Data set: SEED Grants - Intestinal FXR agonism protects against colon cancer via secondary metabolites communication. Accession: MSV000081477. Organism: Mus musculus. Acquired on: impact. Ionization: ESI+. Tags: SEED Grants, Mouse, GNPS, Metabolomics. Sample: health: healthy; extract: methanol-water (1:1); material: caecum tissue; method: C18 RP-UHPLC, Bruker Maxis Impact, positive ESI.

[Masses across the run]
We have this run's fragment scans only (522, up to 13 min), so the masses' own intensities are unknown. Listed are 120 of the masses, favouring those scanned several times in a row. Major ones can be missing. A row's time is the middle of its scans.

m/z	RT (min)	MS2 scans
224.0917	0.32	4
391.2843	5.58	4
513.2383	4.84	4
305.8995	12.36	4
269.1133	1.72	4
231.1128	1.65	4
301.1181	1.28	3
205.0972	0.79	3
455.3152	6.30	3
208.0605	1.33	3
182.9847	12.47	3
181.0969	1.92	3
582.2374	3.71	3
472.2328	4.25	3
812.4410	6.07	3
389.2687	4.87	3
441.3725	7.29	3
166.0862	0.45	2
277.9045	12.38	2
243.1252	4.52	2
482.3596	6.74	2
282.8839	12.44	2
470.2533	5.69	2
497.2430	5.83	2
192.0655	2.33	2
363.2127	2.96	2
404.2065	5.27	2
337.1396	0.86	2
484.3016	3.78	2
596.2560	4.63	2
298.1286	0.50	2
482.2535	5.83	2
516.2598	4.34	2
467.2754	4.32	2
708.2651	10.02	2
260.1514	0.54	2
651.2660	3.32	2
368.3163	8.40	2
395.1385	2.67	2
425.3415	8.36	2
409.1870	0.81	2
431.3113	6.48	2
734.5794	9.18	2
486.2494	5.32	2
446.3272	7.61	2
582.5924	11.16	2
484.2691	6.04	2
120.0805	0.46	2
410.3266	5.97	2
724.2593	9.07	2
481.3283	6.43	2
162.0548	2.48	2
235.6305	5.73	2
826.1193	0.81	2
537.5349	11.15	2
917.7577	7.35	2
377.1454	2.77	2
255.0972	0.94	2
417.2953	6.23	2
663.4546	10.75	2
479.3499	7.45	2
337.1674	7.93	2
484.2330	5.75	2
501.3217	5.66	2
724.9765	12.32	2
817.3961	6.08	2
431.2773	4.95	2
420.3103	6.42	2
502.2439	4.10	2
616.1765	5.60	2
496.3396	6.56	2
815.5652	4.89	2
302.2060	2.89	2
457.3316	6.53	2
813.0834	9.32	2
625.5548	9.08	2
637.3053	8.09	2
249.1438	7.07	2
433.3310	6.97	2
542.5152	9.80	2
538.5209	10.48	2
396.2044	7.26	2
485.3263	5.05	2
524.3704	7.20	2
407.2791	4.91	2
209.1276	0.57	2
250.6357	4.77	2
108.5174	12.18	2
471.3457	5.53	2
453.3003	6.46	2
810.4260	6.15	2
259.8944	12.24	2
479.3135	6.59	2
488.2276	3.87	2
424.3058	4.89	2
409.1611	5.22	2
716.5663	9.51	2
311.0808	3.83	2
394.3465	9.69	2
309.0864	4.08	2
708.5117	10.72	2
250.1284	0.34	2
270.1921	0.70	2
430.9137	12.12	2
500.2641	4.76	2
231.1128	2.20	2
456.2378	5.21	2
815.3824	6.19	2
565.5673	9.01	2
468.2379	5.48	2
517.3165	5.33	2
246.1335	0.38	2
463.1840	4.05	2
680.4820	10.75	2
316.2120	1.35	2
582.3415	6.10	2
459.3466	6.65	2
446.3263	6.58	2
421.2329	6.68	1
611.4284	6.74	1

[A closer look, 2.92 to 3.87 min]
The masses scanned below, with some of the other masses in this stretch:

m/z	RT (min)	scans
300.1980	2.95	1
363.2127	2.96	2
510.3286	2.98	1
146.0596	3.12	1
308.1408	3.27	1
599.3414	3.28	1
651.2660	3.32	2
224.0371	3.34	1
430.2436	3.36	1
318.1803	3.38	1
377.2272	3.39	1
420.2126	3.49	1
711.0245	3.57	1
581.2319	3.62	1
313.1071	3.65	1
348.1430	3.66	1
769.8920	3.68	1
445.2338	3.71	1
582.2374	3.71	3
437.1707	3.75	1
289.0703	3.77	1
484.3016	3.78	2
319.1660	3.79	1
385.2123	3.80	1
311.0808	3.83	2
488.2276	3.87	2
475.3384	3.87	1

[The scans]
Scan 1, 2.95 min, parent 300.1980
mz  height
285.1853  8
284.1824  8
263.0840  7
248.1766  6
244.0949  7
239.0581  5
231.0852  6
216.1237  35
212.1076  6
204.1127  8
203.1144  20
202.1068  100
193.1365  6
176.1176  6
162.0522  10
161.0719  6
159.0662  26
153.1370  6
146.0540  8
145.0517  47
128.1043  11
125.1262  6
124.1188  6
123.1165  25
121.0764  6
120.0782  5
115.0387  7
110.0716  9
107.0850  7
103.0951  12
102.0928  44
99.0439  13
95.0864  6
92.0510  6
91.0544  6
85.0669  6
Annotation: Likely magnesium adduct ion: MgC12H31NO4Na+. Estimated probability 0.56.

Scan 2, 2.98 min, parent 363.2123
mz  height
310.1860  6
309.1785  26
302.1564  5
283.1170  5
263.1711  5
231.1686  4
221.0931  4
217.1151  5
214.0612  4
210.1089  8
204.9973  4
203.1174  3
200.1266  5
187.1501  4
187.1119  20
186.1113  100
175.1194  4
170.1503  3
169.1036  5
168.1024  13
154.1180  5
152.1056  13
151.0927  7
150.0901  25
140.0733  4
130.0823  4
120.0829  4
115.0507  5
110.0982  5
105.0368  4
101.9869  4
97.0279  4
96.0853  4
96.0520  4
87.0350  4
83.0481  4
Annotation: Ion C16H31N2O7+, likely [M+H]+ of C16H30N2O7; structure open. This scan alone may not settle the call. Estimated probability 0.71.

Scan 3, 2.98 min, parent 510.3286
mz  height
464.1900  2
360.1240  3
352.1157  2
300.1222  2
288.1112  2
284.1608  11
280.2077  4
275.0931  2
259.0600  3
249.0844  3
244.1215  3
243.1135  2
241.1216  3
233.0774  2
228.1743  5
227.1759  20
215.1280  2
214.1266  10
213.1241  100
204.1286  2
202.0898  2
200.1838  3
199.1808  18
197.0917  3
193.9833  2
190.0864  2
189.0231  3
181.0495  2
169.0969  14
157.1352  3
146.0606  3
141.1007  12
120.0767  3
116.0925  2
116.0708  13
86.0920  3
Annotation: Best ion formula, uncertain: C25H44N5O6+. This scan alone may not settle the call.

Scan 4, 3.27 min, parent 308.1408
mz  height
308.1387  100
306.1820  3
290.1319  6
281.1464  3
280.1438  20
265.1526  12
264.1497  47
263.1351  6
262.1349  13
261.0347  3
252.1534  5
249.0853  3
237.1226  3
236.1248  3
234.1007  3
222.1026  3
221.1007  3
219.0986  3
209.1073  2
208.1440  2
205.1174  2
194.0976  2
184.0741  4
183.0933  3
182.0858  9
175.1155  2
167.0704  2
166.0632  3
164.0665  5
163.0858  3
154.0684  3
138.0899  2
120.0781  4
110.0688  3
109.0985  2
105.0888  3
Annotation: Neutral losses: CO2 to 264.1497, CH2O2 to 262.1349. Small ions: 163.0858 C9H11N2O+.

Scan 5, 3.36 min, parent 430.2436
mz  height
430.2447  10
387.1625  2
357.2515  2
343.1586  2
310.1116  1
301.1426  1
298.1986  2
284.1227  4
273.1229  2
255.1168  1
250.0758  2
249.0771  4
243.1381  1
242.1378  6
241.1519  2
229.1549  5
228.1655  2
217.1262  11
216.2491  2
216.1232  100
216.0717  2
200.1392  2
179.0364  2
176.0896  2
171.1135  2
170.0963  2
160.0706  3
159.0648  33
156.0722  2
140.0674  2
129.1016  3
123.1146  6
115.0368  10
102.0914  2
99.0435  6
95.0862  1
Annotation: [M+H]+ of C21H35NO8; best candidate, uncertain: COC(=O)CCC(=O)OCCN1C(C)(C)CC(OC(=O)CCC(=O)OC)CC1(C)C. Estimated probability 0.63. Likely class: Carboxylic acids and derivatives. This scan alone may not settle the call.
Structure candidates for C21H35NO8 [M+H]+, most likely first:
COC(=O)CCC(=O)OCCN1C(C)(C)CC(OC(=O)CCC(=O)OC)CC1(C)C 0.63
not listed 0.37

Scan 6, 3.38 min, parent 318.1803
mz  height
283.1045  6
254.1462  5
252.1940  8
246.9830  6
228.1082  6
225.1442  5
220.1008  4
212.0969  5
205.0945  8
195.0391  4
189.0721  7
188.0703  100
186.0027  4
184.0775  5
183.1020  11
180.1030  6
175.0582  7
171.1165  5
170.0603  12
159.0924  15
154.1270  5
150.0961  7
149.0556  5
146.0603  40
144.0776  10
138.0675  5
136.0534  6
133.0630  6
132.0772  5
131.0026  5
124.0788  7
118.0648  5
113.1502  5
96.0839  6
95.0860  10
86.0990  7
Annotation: Assigned product ions: 188.0703 C11H10NO2+, 170.0603 C11H8NO+, 146.0603 C9H8NO+. Ion C17H24N3O3+, likely [M+H]+ of C17H23N3O3; structure open. Estimated probability 0.80. Likely class: Carboxylic acids and derivatives.

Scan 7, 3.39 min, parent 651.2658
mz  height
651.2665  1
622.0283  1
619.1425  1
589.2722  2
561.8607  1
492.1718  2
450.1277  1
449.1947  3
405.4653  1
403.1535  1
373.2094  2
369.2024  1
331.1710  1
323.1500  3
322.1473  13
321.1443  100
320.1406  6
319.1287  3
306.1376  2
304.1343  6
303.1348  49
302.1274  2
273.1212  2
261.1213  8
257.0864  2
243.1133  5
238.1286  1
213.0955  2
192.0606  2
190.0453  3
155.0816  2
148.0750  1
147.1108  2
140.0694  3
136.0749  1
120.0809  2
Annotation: Assigned ions: 321.1443 C16H21N2O5+, 304.1343 C8H22N3O9+. Best ion formula, uncertain: C33H39N4O10+. Estimated probability 0.64.

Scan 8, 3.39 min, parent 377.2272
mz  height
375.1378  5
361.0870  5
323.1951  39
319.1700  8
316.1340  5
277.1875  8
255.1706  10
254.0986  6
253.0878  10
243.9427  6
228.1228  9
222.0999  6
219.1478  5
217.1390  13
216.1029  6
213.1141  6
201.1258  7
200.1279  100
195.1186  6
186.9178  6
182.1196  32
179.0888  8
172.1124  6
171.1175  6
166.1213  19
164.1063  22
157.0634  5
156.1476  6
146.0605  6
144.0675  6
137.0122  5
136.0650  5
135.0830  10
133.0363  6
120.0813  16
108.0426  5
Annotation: Ion C17H33N2O7+, likely [M+H]+ of C17H32N2O7; structure open. This scan alone may not settle the call. Estimated probability 0.75.

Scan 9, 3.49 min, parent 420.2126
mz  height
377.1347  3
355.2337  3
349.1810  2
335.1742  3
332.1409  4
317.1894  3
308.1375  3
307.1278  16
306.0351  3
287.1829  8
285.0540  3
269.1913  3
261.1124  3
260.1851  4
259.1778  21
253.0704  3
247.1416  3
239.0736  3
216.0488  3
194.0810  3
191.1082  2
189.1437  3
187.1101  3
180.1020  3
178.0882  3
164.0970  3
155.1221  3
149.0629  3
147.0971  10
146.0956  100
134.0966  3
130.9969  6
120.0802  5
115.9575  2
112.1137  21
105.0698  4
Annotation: Peaks explained: 307.1278 C15H19N2O5+, 146.0956 C10H12N+, 130.9969 C4H3O5+, 120.0802 C8H10N+. Best ion formula, uncertain: C21H30N3O6+. Estimated probability 0.52.

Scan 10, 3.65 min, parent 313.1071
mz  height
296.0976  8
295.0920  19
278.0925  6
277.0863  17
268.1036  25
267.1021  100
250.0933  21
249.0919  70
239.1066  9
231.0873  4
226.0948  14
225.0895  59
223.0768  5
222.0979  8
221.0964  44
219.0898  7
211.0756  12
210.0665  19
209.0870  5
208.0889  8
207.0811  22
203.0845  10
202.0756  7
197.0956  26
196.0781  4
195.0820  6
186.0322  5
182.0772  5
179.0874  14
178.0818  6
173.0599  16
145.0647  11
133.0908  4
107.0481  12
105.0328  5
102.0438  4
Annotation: Peaks explained: 221.0964 C16H13O+, 197.0956 C14H13O+. Ion C18H17O5+, likely [M+H]+ of C18H16O5; structure open.

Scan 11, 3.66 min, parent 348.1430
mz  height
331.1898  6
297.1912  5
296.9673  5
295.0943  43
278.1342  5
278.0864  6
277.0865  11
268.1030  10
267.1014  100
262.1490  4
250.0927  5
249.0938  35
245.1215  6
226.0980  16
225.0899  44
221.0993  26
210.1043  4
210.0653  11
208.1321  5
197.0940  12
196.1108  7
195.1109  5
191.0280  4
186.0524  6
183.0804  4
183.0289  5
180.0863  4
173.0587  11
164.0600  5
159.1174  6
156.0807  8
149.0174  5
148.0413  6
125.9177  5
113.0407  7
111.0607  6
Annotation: Ion formula C18H22NO6+; adduct and structure open. This scan alone may not settle the call. Estimated probability 0.90.

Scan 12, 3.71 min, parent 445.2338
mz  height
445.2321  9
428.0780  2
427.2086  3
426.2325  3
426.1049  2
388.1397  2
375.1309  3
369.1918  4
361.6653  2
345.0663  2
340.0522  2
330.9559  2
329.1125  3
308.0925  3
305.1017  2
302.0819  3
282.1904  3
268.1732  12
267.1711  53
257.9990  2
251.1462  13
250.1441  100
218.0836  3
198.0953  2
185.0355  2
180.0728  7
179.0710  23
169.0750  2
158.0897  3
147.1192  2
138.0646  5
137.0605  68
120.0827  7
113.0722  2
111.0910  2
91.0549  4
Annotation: Ion formula C24H33N2O6+; adduct and structure open. This scan alone may not settle the call.

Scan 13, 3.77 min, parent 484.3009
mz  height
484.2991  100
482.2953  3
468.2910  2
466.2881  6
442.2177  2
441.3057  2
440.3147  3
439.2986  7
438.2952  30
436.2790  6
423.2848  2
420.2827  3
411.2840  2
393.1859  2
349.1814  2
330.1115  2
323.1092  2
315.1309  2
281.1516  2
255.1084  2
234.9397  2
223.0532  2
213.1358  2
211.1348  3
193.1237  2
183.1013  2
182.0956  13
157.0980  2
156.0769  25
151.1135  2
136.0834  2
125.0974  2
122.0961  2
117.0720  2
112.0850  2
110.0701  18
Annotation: Neutral losses: CH2O2 to 438.2952. Small ions: 122.0961 C8H12N+.

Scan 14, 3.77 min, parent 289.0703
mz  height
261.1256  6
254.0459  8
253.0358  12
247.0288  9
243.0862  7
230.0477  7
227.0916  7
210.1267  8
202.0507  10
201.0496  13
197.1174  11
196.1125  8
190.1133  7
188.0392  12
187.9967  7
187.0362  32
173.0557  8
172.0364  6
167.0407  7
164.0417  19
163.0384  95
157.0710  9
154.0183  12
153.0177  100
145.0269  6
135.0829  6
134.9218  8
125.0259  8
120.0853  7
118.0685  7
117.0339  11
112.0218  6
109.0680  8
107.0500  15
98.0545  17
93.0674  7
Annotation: Peaks explained: 163.0384 C9H7O3+, 153.0177 C7H5O4+, 117.0339 C8H5O+. Ion C15H13O6+, likely [M+H]+ of C15H12O6; structure open. Estimated probability 0.82.
Structure candidates for C15H12O6 [M+H]+, most likely first:
Okanin, O=C(C=Cc1ccc(O)c(O)c1)c1ccc(O)c(O)c1O 0.07
Eriodictyol, O=C1CC(c2ccc(O)c(O)c2)Oc2cc(O)cc(O)c21 0.05
2',3,4,4',6'-pentahydroxychalcone, O=C(C=Cc1ccc(O)c(O)c1)c1c(O)cc(O)cc1O 0.04
not listed 0.84

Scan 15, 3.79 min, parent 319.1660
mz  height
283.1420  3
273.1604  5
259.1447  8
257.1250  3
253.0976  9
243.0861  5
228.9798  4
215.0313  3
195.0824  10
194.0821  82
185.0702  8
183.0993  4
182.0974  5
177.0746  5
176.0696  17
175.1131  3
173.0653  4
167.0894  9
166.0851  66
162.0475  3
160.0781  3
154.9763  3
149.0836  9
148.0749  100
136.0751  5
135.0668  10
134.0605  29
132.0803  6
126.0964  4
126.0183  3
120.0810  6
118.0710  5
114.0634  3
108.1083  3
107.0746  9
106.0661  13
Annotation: Fragment formulas: 166.0851 C9H12NO2+, 148.0749 C9H10NO+. Ion C17H23N2O4+, likely [M+H]+ of C17H22N2O4; structure open. Estimated probability 0.85.

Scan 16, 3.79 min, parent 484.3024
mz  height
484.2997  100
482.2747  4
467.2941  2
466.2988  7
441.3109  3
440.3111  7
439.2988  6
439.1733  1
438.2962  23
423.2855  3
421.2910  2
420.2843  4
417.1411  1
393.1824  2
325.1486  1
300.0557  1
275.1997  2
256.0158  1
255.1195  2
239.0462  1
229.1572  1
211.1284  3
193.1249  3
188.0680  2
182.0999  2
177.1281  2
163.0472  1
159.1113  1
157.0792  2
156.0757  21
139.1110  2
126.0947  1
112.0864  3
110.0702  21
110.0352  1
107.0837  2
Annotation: Neutral losses: CO2 to 440.3111, CH2O2 to 438.2962. Small ions: 139.1110 C9H15O+, 112.0864 C5H10N3+.

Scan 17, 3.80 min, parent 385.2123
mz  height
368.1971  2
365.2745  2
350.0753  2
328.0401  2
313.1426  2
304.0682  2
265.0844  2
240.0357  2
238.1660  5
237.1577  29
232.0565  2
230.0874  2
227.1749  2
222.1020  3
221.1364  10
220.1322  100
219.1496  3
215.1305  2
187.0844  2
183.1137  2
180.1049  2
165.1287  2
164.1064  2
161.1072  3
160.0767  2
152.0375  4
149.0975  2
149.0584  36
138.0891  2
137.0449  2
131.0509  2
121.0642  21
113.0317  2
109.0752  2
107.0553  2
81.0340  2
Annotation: Ion formula C22H29N2O4+; adduct and structure open. This scan alone may not settle the call. Estimated probability 0.92.

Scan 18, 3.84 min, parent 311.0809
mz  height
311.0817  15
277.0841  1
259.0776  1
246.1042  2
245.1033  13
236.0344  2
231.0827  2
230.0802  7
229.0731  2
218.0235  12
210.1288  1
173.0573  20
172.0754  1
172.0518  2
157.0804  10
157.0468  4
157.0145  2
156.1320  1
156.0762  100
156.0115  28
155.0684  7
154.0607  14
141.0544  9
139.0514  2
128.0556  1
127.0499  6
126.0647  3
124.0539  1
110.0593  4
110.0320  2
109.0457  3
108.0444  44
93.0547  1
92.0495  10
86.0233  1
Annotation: Assigned product ions: 245.1033 C12H13N4O2+, 156.0762 C6H10N3O2+, 156.0115 C6H6NO2S+, 154.0607 C6H8N3O2+, 108.0444 C6H6NO+, 92.0495 C6H6N+. [M+H]+ of C12H14N4O4S, probably Sulfadimethoxine, COc1cc(NS(=O)(=O)c2ccc(N)cc2)nc(OC)n1. Estimated probability 0.78. Likely class: Benzene and substituted derivatives.
Structure candidates for C12H14N4O4S [M+H]+, most likely first:
Sulfadimethoxine, COc1cc(NS(=O)(=O)c2ccc(N)cc2)nc(OC)n1 0.78
sulphamoprine, COc1cc(OC)nc(NS(=O)(=O)c2ccc(N)cc2)n1 0.09
Sulfadoxine, COc1ncnc(NS(=O)(=O)c2ccc(N)cc2)c1OC 0.05
not listed 0.08

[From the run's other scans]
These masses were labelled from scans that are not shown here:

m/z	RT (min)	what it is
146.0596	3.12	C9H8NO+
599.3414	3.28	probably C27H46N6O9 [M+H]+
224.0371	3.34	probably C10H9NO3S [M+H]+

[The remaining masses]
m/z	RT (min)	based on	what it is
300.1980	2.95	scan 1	probably a magnesium adduct ion
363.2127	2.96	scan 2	probably C16H30N2O7 [M+H]+
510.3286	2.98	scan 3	tentatively C25H44N5O6+
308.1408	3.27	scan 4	no label
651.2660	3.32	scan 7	tentatively C33H39N4O10+
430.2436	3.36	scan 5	tentatively COC(=O)CCC(=O)OCCN1C(C)(C)CC(OC(=O)CCC(=O)OC)CC1(C)C, C21H35NO8 [M+H]+, usually a lab contaminant
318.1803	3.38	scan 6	probably C17H23N3O3 [M+H]+
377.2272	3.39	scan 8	probably C17H32N2O7 [M+H]+
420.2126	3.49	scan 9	tentatively C21H30N3O6+
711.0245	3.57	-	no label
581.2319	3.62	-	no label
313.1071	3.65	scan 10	probably C18H16O5 [M+H]+
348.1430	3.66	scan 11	probably C18H22NO6+
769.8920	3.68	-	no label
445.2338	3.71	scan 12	probably C24H33N2O6+
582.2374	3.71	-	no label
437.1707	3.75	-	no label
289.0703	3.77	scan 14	probably C15H12O6 [M+H]+
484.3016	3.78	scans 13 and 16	no label
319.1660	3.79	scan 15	probably C17H22N2O4 [M+H]+
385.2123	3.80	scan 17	probably C22H29N2O4+
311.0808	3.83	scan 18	likely Sulfadimethoxine, C12H14N4O4S [M+H]+, often an added standard
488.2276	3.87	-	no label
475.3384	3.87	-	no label